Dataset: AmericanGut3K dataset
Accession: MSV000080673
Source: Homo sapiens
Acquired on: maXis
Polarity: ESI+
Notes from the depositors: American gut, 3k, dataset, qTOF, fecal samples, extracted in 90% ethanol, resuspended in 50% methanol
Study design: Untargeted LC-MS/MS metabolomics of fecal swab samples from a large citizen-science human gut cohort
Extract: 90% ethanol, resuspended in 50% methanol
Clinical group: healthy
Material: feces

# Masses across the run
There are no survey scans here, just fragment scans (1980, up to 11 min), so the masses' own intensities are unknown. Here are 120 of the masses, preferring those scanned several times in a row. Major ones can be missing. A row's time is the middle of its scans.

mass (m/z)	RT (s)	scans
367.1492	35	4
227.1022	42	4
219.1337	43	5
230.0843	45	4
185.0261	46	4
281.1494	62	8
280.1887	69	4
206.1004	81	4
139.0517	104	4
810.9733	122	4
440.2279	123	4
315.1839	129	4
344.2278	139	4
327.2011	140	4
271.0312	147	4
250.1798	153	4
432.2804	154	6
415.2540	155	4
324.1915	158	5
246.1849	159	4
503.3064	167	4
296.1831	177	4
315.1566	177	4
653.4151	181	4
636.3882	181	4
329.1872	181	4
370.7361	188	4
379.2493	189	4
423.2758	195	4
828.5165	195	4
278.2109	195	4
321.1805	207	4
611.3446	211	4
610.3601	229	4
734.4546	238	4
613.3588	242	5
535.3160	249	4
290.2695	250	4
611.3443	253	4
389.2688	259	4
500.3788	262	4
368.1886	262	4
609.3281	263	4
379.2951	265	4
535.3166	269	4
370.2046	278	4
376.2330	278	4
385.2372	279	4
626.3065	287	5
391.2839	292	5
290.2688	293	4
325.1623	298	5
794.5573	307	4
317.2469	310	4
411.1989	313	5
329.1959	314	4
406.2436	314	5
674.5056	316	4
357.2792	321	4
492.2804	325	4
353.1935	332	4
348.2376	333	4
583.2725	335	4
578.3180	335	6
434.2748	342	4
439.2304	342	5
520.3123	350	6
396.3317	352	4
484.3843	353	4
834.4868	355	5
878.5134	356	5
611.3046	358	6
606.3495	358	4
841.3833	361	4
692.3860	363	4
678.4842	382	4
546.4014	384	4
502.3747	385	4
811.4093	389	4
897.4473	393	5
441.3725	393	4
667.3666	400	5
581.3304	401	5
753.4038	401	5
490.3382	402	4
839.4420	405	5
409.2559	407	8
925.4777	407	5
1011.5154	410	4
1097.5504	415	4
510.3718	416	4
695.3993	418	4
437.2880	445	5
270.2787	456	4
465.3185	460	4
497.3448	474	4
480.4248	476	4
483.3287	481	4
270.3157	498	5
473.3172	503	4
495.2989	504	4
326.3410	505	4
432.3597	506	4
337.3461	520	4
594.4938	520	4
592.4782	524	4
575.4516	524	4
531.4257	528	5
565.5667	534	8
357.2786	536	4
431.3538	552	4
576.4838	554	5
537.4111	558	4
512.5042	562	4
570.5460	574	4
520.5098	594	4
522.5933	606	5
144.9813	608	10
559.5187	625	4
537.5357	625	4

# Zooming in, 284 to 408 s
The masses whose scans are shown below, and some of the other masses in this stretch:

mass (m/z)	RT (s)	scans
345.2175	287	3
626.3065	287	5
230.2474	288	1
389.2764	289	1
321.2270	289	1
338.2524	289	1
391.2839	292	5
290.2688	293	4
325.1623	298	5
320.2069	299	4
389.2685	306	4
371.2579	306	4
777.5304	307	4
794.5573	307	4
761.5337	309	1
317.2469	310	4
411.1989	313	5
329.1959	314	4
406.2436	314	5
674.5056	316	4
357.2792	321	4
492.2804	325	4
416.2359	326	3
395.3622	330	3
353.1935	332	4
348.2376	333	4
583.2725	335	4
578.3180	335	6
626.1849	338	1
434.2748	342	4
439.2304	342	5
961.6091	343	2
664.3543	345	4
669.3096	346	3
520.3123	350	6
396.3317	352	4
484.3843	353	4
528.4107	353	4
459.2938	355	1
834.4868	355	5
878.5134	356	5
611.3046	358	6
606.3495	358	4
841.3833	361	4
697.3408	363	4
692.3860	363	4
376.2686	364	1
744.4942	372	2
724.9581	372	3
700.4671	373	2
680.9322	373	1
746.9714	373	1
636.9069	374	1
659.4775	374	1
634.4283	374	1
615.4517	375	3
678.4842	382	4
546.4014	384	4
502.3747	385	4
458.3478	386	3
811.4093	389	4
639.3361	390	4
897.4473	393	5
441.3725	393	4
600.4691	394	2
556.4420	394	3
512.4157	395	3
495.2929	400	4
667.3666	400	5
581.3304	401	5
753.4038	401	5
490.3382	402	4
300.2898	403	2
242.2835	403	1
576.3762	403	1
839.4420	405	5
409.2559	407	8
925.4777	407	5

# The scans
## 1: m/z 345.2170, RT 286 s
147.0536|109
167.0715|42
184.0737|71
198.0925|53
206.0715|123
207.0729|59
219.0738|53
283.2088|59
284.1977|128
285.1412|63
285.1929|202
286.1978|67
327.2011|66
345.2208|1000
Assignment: No formula scored well. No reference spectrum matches.

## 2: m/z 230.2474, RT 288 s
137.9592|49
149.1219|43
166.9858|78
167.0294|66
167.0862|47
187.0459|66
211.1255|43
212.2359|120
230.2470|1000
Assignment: Ion formula probably C14H32NO+.

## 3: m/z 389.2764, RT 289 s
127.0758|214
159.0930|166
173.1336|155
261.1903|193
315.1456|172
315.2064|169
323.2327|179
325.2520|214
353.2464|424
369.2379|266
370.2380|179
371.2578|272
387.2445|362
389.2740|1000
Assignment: Low-mass fragments fit 127.0758 C7H11O2+. No formula scored well. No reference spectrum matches.

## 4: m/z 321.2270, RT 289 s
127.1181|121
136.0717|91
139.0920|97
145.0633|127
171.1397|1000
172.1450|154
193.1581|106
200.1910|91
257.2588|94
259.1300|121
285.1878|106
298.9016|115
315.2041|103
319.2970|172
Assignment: Composition C16H33O6+; not identified further. This scan alone may not settle the call. Some main peaks are unassigned, so the spectrum may be mixed.

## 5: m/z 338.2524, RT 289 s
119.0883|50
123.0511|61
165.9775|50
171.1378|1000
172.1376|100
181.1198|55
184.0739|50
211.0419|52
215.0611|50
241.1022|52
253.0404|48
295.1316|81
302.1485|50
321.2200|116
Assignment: Ion formula probably C16H36NO6+. This ion alone may not settle the call. Estimated probability 0.80.
Peak assignments: m/z 171.1378 C10H19O2+

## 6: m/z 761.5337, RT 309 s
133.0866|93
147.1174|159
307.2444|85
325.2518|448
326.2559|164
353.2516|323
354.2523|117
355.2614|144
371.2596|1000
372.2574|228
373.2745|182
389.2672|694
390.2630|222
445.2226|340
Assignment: Low-mass fragments fit 147.1174 C11H15+. No formula scored well. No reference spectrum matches.

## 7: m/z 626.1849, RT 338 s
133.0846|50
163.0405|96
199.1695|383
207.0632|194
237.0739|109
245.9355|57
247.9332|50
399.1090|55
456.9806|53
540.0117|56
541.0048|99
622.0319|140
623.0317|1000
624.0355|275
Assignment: Ion formula probably C31H32NO13+. This ion alone may not settle the call. Some main peaks are unassigned, so the spectrum may be mixed.

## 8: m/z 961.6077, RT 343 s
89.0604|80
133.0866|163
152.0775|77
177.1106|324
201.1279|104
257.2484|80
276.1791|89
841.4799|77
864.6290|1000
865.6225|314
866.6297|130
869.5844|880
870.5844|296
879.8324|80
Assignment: Low-mass fragments fit 89.0604 C4H9O2+. No formula scored well. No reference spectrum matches.

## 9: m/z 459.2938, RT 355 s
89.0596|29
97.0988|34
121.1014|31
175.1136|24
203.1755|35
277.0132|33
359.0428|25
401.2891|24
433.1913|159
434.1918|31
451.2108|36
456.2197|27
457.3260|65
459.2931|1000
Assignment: Low-mass fragments fit 121.1014 C9H13+, 89.0596 C4H9O2+. No formula scored well. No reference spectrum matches.

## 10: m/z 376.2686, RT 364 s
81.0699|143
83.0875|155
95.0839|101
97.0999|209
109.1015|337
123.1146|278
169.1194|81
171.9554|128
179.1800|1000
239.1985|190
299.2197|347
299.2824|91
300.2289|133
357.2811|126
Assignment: Ion formula probably C19H38NO6+. Estimated probability 0.82.
Peak assignments: m/z 81.0699 C6H9+; m/z 97.0999 C7H13+; m/z 109.1015 C8H13+; m/z 179.1800 C13H23+; m/z 239.1985 C15H27O2+; m/z 299.2197 C17H31O4+ (C2H7NO2 lost)

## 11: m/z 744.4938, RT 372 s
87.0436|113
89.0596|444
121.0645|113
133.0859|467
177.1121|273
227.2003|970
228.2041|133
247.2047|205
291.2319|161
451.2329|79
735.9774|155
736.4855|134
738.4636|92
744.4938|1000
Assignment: Low-mass fragments fit 89.0596 C4H9O2+, 87.0436 C4H7O2+. No formula scored well. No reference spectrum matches.

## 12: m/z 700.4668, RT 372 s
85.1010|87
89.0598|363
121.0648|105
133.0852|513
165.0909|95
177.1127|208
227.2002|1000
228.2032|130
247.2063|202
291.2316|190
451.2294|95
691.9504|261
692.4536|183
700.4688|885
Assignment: Low-mass fragments fit 121.0648 C8H9O+, 89.0598 C4H9O2+, 85.1010 C6H13+. No formula scored well. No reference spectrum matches.

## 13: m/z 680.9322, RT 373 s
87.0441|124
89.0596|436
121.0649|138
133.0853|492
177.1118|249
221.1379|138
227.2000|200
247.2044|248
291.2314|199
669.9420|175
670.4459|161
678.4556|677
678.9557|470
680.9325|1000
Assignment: Low-mass fragments fit 121.0649 C8H9O+, 89.0596 C4H9O2+, 87.0441 C4H7O2+. No formula scored well. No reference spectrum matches.

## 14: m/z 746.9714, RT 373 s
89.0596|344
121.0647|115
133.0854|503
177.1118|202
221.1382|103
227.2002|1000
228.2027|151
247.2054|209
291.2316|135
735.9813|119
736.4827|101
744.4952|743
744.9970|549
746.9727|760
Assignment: Low-mass fragments fit 121.0647 C8H9O+, 89.0596 C4H9O2+. No formula scored well. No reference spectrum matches.

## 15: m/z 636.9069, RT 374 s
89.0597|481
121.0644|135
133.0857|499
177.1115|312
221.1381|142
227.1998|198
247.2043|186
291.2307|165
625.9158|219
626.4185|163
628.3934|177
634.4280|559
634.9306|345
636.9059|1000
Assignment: Low-mass fragments fit 89.0597 C4H9O2+. No formula scored well. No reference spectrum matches.

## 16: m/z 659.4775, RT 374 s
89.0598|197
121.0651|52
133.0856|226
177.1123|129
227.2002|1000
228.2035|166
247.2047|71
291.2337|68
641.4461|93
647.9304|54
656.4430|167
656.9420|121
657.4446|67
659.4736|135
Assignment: Low-mass fragments fit 121.0651 C8H9O+, 89.0598 C4H9O2+. No formula scored well. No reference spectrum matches.

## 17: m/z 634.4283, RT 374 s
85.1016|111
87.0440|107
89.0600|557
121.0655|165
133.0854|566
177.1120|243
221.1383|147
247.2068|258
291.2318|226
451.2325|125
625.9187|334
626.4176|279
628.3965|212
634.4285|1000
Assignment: Low-mass fragments fit 89.0600 C4H9O2+, 87.0440 C4H7O2+, 85.1016 C6H13+. No formula scored well. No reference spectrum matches.

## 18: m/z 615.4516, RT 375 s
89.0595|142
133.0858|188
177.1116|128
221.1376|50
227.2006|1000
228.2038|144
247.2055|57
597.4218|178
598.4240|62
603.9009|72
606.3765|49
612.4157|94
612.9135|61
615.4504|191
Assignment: Low-mass fragments fit 89.0595 C4H9O2+. No formula scored well. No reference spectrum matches.

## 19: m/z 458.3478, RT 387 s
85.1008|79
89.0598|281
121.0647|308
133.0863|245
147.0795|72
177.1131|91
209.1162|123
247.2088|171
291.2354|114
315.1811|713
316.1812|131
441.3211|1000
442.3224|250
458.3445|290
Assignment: C25H48NO6+; most likely C25H44O6 as [M+NH4]+. No structure assigned. Estimated probability 0.95. Class: Benzene and substituted derivatives.
Possible structures for C25H44O6 [M+NH4]+ (probability): CCCCCCC(C)(C)c1ccc(OCCOCCOCCOCCOCCO)cc1, p=0.50; CCCCCCCCCc1ccc(OCCOCCOCCOCCOCCO)cc1, p=0.06; CCC(C)CCC(CC)c1ccc(OCCOCCOCCOCCOCCO)cc1, p=0.04; CCCCCC(C)(CC)c1ccc(OCCOCCOCCOCCOCCO)cc1, p=0.04; something else, p=0.36
Peak assignments: m/z 85.1008 C6H13+; m/z 121.0647 C8H9O+; m/z 147.0795 C10H11O+; m/z 209.1162 C12H17O3+; m/z 315.1811 C16H27O6+; m/z 441.3211 C25H45O6+ (NH3 lost); m/z 458.3445 C25H48NO6+ precursor

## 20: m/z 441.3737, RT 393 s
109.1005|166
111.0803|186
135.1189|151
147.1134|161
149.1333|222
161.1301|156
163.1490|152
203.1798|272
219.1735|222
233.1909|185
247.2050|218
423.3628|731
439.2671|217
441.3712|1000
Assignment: Composition C30H49O2+; not identified further. Estimated probability 1.00. Class: Prenol lipids.
Peak assignments: m/z 109.1005 C8H13+; m/z 111.0803 C7H11O+; m/z 203.1798 C15H23+; m/z 219.1735 C15H23O+; m/z 247.2050 C17H27O+; m/z 423.3628 C30H47O+ (H2O lost)

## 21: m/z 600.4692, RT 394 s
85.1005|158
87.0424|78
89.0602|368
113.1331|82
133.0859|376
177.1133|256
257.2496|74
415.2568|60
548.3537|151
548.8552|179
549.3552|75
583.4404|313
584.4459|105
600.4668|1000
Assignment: Composition C30H66NO10+; not identified further. Estimated probability 1.00. Class: Organooxygen compounds.
Peak assignments: m/z 85.1005 C6H13+; m/z 89.0602 C4H9O2+; m/z 113.1331 C8H17+; m/z 583.4404 C30H63O10+ (NH3 lost); m/z 600.4668 C30H66NO10+ precursor

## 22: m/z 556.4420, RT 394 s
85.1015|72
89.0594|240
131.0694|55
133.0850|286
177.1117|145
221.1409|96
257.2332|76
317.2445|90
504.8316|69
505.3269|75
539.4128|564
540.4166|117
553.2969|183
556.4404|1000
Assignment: C28H62NO9+; most likely C28H58O9 as [M+NH4]+. No structure assigned. Estimated probability 0.91. Class: Organooxygen compounds.
Possible structures for C28H58O9 [M+NH4]+ (probability): Octaethylene glycol monododecyl ether, CCCCCCCCCCCCOCCOCCOCCOCCOCCOCCOCCOCCO, p=0.49; something else, p=0.51
Peak assignments: m/z 85.1015 C6H13+; m/z 89.0594 C4H9O2+; m/z 131.0694 C6H11O3+; m/z 221.1409 C13H19NO2+•; m/z 539.4128 C28H59O9+ (NH3 lost); m/z 556.4404 C28H62NO9+ precursor

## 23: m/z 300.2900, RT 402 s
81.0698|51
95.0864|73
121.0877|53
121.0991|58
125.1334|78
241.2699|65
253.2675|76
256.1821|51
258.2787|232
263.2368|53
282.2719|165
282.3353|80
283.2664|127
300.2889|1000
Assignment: Composition C18H38NO2+; not identified further.

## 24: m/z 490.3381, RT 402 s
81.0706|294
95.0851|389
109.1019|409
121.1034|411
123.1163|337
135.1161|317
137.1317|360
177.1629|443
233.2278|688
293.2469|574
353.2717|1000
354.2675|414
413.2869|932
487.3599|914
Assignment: Composition C25H48NO8+; not identified further. Estimated probability 0.96.
Peak assignments: m/z 81.0706 C6H9+; m/z 95.0851 C7H11+; m/z 109.1019 C8H13+; m/z 123.1163 C9H15+; m/z 135.1161 C10H15+; m/z 137.1317 C10H17+; m/z 177.1629 C13H21+; m/z 293.2469 C19H33O2+; m/z 353.2717 C24H35NO+•; m/z 413.2869 C23H41O6+ (C2H7NO2 lost)

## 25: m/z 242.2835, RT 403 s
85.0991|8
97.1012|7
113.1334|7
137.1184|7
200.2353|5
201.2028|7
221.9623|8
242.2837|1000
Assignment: Ion formula probably C16H36N+. This scan alone may not settle the call.

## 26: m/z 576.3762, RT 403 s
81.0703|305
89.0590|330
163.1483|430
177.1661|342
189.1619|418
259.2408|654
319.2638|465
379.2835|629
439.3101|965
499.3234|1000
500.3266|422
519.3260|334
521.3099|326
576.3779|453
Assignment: Ion formula probably C29H54NO10+. Estimated probability 0.63.
Peak assignments: m/z 81.0703 C6H9+; m/z 89.0590 C4H9O2+; m/z 163.1483 C12H19+; m/z 259.2408 C19H31+; m/z 319.2638 C21H35O2+; m/z 379.2835 C23H39O4+; m/z 499.3234 C27H47O8+ (C2H7NO2 lost); m/z 576.3779 C29H54NO10+ precursor

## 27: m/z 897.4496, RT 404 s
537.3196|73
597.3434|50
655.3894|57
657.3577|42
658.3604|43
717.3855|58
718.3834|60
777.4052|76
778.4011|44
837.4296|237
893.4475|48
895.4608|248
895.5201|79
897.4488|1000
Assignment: Ion formula probably C43H70NaO18+. This scan alone may not settle the call. Estimated probability 0.78.
Peak assignments: m/z 657.3577 C35H54NaO10+; m/z 718.3834 C37H59NaO12+•; m/z 837.4296 C43H65O16+; m/z 897.4488 C43H70NaO18+ precursor

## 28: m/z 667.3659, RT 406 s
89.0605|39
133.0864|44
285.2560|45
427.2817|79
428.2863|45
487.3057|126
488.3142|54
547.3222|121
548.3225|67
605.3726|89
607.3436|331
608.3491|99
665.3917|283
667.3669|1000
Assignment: Mass differences fit C2H4O2 to 607.3436. Low-mass fragments fit 89.0605 C4H9O2+. No formula scored well. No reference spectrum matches.

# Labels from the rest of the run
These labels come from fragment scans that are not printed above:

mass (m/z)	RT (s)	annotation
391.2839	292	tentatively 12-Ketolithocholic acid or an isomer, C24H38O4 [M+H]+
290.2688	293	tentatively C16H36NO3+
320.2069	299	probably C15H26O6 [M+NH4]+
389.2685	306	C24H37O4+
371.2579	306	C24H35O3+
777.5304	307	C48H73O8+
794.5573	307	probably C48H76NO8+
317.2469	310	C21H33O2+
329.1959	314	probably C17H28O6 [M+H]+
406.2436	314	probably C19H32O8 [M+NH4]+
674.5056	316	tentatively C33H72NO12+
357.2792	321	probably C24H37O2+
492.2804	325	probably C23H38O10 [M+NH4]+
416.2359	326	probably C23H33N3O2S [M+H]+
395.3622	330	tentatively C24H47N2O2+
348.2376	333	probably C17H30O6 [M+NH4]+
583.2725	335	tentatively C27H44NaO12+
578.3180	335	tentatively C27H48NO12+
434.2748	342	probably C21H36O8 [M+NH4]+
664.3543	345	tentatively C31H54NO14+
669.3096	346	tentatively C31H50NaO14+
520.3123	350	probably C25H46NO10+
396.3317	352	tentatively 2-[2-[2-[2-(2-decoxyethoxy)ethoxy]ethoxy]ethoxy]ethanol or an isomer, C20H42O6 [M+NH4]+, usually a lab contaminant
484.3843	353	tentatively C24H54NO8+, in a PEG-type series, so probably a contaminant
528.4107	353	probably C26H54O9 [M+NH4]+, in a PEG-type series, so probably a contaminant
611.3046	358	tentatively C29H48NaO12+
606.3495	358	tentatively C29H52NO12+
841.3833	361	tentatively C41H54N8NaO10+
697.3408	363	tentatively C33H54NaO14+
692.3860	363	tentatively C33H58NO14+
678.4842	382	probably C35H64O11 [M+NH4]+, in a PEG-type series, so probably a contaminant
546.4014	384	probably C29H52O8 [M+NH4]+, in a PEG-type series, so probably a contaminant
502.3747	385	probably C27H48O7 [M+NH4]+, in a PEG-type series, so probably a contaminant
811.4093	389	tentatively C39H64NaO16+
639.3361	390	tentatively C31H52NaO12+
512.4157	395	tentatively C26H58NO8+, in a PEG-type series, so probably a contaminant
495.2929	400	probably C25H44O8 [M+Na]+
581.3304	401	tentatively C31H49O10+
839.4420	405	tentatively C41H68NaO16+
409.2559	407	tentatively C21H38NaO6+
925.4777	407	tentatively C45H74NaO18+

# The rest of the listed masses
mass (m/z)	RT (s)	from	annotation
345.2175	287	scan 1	no label
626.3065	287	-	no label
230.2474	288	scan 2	tentatively C14H32NO+
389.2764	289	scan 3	no label
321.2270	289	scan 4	probably C16H33O6+ (the spectrum may be mixed)
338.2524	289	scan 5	tentatively C16H36NO6+
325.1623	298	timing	probably [M+Na]+ of the molecule that gives 320.2069 (C15H26O6)
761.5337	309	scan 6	no label
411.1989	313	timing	probably [M+Na]+ of the molecule that gives 406.2436 (C19H32O8)
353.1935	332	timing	probably [M+Na]+ of the molecule that gives 348.2376 (C17H30O6)
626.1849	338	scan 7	tentatively C31H32NO13+ (the spectrum may be mixed)
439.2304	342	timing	probably [M+Na]+ of the molecule that gives 434.2748 (C21H36O8)
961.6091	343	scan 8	no label
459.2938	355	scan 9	no label
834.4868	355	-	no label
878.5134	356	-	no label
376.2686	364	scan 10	tentatively C19H38NO6+
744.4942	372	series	probably an ethoxylated polymer, one of a series 44.026 Da apart in neutral mass
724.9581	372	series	probably an ethoxylated polymer, one of a series 44.026 Da apart in neutral mass
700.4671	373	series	probably an ethoxylated polymer, one of a series 44.026 Da apart in neutral mass
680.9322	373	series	probably an ethoxylated polymer, one of a series 44.026 Da apart in neutral mass
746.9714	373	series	probably an ethoxylated polymer, one of a series 44.026 Da apart in neutral mass
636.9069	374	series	probably an ethoxylated polymer, one of a series 44.026 Da apart in neutral mass
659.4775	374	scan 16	no label
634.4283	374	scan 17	no label
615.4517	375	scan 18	no label
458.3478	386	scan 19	probably C25H44O6 [M+NH4]+, in a PEG-type series, so probably a contaminant
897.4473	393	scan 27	tentatively C43H70NaO18+
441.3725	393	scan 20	C30H49O2+
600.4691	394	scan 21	C30H66NO10+, in a PEG-type series, so probably a contaminant
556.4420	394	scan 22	probably C28H58O9 [M+NH4]+, in a PEG-type series, so probably a contaminant
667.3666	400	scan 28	no label
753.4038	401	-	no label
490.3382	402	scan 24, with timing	probably [M+NH4]+ of the molecule that gives 495.2929 (C25H44O8)
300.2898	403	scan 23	probably C18H38NO2+
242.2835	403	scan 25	tentatively C16H36N+
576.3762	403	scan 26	tentatively C29H54NO10+

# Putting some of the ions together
- At 299 s, 2 masses probably come from one molecule, C15H26O6: 320.2069 [M+NH4]+ and 325.1623 [M+Na]+.
- At 314 s, 2 masses probably come from one molecule, C19H32O8: 406.2436 [M+NH4]+ and 411.1989 [M+Na]+.
- At 333 s, 2 masses probably come from one molecule, C17H30O6: 348.2376 [M+NH4]+ and 353.1935 [M+Na]+.
- At 342 s, 2 masses probably come from one molecule, C21H36O8: 434.2748 [M+NH4]+ and 439.2304 [M+Na]+.
- At 400 s, 2 masses probably come from one molecule, C25H44O8: 495.2929 [M+Na]+ and 490.3382 [M+NH4]+.